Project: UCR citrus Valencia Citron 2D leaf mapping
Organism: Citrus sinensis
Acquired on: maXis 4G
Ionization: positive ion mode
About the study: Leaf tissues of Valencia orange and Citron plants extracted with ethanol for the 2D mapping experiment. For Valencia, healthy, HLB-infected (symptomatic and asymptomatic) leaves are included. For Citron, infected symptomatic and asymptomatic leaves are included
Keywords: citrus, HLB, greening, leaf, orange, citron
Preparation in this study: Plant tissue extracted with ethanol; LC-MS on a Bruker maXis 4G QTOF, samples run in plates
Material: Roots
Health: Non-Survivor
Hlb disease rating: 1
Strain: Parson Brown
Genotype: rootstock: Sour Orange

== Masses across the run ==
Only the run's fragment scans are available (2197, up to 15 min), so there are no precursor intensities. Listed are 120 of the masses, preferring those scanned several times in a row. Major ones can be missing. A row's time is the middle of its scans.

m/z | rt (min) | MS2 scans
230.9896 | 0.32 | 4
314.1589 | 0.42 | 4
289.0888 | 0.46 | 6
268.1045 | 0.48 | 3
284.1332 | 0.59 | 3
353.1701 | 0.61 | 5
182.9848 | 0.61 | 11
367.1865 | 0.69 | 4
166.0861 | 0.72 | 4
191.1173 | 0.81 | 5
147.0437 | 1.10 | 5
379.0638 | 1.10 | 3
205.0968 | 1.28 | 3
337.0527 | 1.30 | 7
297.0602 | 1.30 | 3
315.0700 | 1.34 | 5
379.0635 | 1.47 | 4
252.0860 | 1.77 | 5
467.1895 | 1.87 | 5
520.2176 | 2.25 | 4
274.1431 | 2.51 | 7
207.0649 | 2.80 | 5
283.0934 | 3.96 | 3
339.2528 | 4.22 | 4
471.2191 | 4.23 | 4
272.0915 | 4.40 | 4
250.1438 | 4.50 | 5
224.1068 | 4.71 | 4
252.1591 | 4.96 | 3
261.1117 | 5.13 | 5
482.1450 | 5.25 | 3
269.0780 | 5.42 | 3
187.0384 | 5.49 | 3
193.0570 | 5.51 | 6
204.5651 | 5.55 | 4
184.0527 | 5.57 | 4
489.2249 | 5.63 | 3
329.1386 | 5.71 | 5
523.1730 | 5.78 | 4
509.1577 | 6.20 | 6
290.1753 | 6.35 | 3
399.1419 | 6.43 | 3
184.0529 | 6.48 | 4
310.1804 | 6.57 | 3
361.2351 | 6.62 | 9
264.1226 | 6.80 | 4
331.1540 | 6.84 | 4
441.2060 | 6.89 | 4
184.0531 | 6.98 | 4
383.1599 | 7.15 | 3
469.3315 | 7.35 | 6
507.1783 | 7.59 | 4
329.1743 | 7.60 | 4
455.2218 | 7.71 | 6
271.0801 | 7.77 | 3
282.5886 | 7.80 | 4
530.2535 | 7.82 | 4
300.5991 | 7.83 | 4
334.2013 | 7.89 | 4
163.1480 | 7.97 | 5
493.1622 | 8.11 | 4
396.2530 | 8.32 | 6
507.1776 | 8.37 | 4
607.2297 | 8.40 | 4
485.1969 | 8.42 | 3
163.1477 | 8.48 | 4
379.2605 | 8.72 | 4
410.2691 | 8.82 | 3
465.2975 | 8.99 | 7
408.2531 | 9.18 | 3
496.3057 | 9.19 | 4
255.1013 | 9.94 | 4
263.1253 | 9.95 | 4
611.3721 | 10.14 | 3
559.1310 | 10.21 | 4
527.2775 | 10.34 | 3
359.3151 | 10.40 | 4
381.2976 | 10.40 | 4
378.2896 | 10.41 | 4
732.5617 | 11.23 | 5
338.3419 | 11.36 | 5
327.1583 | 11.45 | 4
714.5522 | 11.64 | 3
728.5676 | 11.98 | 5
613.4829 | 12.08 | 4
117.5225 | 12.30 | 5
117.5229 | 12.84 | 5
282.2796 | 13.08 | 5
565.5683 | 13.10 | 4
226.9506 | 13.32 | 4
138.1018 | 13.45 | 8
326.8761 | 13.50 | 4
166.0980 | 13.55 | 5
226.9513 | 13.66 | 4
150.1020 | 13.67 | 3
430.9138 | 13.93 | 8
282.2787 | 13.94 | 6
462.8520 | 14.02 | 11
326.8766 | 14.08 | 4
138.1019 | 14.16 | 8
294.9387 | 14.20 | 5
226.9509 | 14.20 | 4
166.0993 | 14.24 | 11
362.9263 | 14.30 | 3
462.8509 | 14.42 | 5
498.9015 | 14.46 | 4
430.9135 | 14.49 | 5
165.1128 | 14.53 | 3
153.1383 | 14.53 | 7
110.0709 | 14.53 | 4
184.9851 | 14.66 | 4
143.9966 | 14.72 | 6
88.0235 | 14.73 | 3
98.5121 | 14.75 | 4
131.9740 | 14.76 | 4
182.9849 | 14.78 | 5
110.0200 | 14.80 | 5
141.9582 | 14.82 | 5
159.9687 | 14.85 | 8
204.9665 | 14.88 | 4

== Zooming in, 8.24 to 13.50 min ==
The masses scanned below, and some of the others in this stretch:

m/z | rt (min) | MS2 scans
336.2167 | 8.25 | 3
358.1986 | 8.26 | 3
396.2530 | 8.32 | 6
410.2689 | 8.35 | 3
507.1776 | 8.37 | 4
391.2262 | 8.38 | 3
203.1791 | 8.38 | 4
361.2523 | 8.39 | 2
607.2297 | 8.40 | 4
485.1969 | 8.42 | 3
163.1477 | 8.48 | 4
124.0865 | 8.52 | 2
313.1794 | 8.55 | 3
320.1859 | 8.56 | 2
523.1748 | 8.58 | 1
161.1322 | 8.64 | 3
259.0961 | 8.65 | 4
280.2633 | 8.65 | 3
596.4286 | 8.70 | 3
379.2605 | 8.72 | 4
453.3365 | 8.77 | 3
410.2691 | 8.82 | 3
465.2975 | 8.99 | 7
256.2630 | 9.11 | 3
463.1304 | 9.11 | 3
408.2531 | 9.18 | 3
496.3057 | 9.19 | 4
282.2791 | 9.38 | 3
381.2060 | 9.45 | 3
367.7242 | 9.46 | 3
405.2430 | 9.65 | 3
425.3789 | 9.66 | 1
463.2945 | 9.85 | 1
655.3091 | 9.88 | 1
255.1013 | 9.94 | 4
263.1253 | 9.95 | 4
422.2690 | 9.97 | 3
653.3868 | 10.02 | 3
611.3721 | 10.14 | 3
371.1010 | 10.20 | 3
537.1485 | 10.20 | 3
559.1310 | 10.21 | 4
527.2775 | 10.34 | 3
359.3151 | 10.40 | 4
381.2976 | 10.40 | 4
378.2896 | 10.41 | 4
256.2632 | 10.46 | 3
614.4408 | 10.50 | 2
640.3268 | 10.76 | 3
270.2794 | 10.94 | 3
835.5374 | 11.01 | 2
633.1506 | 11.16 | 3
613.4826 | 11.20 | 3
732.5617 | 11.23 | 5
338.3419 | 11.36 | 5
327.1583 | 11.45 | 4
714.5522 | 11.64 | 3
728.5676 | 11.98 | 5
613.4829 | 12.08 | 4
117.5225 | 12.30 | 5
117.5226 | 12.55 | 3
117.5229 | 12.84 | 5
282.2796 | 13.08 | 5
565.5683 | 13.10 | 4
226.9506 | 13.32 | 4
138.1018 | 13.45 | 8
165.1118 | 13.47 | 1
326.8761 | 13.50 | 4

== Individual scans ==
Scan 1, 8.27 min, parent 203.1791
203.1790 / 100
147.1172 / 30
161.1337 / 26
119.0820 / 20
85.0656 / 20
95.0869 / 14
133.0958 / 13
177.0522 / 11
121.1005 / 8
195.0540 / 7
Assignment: Assigned product ions: 161.1337 C12H17+, 147.1172 C11H15+. Composition C15H23+; not identified further.

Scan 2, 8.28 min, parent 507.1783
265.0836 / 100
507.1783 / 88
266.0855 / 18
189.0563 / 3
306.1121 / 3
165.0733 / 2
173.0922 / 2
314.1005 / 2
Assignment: Ion formula probably C30H28NaO6+. This scan alone may not settle the call.

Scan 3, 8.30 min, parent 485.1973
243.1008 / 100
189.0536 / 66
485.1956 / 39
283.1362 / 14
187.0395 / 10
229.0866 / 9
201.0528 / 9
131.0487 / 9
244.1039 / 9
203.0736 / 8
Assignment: Ion formula probably C30H29O6+. Likely class: Coumarins and derivatives.

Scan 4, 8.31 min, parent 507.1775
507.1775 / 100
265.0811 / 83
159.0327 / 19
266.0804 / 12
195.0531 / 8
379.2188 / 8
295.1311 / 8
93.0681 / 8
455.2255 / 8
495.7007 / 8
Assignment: Ion formula probably C30H28NaO6+. This scan alone may not settle the call.

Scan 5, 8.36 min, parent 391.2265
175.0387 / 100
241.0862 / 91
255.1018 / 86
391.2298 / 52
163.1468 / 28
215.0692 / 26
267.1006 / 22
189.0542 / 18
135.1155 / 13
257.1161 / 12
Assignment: Ion formula probably C26H31O3+. This scan alone may not settle the call.

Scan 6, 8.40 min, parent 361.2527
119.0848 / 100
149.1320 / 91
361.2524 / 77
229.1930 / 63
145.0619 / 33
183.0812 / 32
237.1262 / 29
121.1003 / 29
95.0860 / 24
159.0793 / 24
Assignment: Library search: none. Ranked ion formulas (unconfirmed): C26H33O+ 0.80. If C26H33O+: fragment formulas: 229.1930 C17H25+, 183.0812 C13H11O+, 149.1320 C11H17+, 119.0848 C9H11+.

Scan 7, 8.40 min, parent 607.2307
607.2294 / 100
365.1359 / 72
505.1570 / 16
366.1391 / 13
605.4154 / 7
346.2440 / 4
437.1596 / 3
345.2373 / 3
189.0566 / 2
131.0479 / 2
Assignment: Ion formula probably C35H36NaO8+.

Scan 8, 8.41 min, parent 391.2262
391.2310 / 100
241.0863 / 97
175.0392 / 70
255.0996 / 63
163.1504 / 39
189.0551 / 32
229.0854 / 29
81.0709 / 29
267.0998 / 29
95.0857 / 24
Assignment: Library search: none. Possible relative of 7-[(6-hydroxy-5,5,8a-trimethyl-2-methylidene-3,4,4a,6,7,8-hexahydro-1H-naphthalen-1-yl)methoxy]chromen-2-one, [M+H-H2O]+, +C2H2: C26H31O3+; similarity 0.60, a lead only. Ranked ion formulas (unconfirmed): C26H31O3+ 0.62. If C26H31O3+: peaks explained: 255.0996 C16H15O3+, 241.0863 C15H13O3+, 229.0854 C14H13O3+, 189.0551 C11H9O3+, 175.0392 C10H7O3+, 81.0709 C6H9+.

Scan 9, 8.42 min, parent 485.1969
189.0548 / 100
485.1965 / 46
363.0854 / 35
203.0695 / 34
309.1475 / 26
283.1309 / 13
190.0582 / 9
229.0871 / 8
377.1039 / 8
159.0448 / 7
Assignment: Fragment formulas: 363.0854 C21H15O6+, 203.0695 C12H11O3+, 189.0548 C11H9O3+. Likely formula C30H28O6 ([M+H]+, ion C30H29O6+). Likely class: Coumarins and derivatives.

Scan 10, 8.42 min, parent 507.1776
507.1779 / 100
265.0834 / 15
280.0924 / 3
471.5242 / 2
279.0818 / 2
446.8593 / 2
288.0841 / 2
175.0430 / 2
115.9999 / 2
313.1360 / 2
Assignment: Appears at about the same time as scan 9, and the two masses fit one molecule, C30H28O6, as [M+H]+ there and [M+Na]+ here. The ion is then C30H28NaO6+.

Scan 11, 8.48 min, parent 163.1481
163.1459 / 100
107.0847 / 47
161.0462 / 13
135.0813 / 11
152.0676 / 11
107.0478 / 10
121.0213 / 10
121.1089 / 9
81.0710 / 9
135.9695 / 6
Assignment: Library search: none. Ranked ion formulas (unconfirmed): C12H19+ 0.36. Mass differences fit C4H8 to 107.0847. Low-mass fragments fit 81.0710 C6H9+.

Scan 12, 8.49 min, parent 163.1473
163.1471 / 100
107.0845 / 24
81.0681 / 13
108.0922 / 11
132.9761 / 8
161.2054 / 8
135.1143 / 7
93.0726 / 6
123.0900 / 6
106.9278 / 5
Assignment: Ion formula probably C12H19+.

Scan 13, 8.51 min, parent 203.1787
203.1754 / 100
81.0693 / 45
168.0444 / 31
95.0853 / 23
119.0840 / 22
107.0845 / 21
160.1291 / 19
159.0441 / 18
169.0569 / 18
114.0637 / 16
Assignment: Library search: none. Formula: undetermined. Low-mass fragments fit 95.0853 C7H11+.

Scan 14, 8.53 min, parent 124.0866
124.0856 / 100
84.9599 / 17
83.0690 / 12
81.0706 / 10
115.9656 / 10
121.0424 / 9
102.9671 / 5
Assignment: Ion formula probably C6H10N3+. This scan alone may not settle the call.

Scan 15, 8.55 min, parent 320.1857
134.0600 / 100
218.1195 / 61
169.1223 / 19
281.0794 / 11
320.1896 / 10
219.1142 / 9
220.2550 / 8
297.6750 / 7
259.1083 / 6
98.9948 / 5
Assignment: Likely formula C18H25NO4 ([M+H]+, ion C18H26NO4+). This scan alone may not settle the call.

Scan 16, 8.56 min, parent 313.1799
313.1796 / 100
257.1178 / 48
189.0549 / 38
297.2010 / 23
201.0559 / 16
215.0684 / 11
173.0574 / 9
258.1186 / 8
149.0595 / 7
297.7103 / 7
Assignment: Composition C20H25O3+; not identified further. This scan alone may not settle the call.

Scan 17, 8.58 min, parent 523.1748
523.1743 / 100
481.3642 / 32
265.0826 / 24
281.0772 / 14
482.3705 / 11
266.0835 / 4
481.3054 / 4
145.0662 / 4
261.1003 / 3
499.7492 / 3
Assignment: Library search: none. Formula: undetermined.

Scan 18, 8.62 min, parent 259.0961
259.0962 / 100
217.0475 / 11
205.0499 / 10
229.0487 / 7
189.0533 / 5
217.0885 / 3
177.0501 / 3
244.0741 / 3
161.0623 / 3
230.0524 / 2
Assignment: Likely formula C15H14O4 ([M+H]+, ion C15H15O4+).

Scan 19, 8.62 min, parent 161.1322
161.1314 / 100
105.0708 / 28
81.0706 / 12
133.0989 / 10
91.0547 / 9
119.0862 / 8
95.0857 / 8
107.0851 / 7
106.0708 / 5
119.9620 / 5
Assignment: Composition C12H17+; not identified further. This scan alone may not settle the call.

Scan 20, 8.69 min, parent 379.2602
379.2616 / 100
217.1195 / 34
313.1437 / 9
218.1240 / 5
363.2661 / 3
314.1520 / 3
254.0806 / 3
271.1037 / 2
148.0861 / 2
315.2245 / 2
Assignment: Composition C24H36NaO2+; not identified further. Another ion of the same compound would help confirm this.

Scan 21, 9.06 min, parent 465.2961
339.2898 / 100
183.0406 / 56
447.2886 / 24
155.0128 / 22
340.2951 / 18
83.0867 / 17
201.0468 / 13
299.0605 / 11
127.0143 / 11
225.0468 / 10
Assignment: Likely formula C23H45O7P ([M+H]+, ion C23H46O7P+). Likely class: Glycerophospholipids.
Ranked candidates for C23H45O7P [M+H]+:
CCCCCCCCC=CCCCCCCCC(=O)OCC(O)COP(=O)(O)OCC: 50%
CCCCCCCCC=CCCCCCCCC(=O)OCC(O)COP(=O)(OC)OC: 18%
not listed: 32%

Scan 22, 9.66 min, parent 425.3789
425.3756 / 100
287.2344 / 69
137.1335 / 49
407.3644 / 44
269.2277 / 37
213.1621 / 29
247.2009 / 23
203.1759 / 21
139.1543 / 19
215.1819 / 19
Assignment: Peaks explained: 287.2344 C20H31O+, 137.1335 C10H17+. Composition C30H49O+; not identified further.
Ranked candidates for C30H50O2 [M+H-H2O]+:
Betulin, C=C(C)C1CCC2(CO)CCC3(C)C(CCC4C5(C)CCC(O)C(C)(C)C5CCC43C)C12: 25%
not listed: 75%

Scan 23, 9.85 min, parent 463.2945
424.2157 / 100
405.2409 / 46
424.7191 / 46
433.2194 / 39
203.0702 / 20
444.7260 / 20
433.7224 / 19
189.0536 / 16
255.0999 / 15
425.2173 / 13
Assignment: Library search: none. Formula: undetermined.

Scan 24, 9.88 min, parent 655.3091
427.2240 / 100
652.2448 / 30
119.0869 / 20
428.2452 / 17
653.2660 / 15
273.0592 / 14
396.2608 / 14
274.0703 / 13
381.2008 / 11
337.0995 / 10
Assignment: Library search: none. Ranked ion formulas (unconfirmed): C29H52O14P+ 0.22.

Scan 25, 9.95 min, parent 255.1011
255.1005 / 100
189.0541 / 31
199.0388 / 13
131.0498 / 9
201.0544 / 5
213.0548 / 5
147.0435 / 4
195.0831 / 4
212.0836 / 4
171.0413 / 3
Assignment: Assigned product ions: 201.0544 C12H9O3+, 199.0388 C12H7O3+, 189.0541 C11H9O3+, 131.0498 C9H7O+. Composition C16H15O3+; not identified further. Likely class: Coumarins and derivatives.

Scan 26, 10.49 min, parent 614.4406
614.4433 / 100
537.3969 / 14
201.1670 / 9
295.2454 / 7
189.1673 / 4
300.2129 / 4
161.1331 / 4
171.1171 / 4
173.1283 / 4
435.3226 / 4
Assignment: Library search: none. Formula: undetermined. Low-mass fragments fit 171.1171 C13H15+, 161.1331 C12H17+.

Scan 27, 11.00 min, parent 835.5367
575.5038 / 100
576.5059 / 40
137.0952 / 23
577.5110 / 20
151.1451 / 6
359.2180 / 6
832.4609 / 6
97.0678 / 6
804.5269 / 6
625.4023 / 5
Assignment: Likely the lipid PI 34:2 (C43H79O13P, [M+H]+).

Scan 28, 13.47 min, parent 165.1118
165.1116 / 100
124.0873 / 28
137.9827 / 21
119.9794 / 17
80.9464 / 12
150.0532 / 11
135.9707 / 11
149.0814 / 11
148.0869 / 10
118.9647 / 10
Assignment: Ion formula probably C8H13N4+. This scan alone may not settle the call.

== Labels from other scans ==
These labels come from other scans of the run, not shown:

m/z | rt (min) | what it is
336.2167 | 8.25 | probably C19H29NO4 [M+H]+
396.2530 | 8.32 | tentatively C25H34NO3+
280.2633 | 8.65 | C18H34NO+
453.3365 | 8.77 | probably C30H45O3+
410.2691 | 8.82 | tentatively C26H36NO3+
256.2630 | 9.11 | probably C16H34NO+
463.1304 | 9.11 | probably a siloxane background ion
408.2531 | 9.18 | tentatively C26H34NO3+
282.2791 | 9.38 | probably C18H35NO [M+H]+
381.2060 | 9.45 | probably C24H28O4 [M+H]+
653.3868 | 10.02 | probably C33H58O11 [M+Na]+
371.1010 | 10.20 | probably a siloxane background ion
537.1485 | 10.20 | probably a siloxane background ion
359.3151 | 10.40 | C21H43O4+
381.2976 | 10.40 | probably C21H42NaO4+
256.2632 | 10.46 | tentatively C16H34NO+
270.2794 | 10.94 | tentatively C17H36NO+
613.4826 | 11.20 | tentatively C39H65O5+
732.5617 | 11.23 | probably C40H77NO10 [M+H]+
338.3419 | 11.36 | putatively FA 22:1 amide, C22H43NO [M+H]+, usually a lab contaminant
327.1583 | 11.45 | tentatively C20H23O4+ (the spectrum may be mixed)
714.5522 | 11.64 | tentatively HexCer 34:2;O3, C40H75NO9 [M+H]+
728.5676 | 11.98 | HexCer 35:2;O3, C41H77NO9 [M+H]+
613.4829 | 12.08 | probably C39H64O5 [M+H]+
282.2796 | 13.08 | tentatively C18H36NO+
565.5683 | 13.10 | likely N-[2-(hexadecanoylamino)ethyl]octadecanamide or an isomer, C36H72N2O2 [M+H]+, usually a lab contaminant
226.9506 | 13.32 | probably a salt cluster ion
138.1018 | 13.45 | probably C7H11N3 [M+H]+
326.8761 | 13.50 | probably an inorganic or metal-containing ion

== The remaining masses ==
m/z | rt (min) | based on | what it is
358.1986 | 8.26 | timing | probably [M+Na]+ of the molecule that gives 336.2167 (C19H29NO4)
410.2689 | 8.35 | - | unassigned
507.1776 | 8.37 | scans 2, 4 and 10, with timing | probably [M+Na]+ of the molecule that gives 485.1969 (C30H28O6)
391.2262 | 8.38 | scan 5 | tentatively C26H31O3+
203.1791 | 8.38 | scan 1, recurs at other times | probably C15H23+ (perhaps background, or a peak's tail)
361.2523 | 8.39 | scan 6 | unassigned
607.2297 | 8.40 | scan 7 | tentatively C35H36NaO8+
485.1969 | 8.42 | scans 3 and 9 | probably C30H28O6 [M+H]+
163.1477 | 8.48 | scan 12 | tentatively C12H19+
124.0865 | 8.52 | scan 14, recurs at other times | tentatively C6H10N3+ (perhaps background, or a peak's tail)
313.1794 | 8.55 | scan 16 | probably C20H25O3+
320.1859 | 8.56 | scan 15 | probably C18H25NO4 [M+H]+
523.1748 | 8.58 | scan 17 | unassigned
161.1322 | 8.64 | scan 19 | probably C12H17+
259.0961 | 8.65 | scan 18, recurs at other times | probably C15H14O4 [M+H]+ (perhaps background, or a peak's tail)
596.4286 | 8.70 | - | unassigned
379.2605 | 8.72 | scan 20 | probably C24H36NaO2+
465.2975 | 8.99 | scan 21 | probably C23H45O7P [M+H]+
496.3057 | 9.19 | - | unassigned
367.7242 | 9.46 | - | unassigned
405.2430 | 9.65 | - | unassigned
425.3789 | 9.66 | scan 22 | C30H49O+
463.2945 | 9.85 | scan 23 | unassigned
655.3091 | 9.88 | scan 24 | unassigned
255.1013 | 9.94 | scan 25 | C16H15O3+
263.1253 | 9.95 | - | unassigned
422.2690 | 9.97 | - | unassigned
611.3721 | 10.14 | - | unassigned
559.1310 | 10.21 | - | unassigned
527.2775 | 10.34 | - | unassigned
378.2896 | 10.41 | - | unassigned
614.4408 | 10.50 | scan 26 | unassigned
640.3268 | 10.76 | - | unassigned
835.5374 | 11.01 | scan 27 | likely PI 34:2, C43H79O13P [M+H]+
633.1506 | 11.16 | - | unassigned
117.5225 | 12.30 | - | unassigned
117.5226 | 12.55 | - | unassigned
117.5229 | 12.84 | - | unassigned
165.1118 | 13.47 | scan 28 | tentatively C8H13N4+

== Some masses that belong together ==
- At 8.25 min, 2 masses probably come from one molecule, C19H29NO4: 336.2167 [M+H]+ and 358.1986 [M+Na]+.
- At 8.42 min, 2 masses probably come from one molecule, C30H28O6: 485.1969 [M+H]+ and 507.1776 [M+Na]+.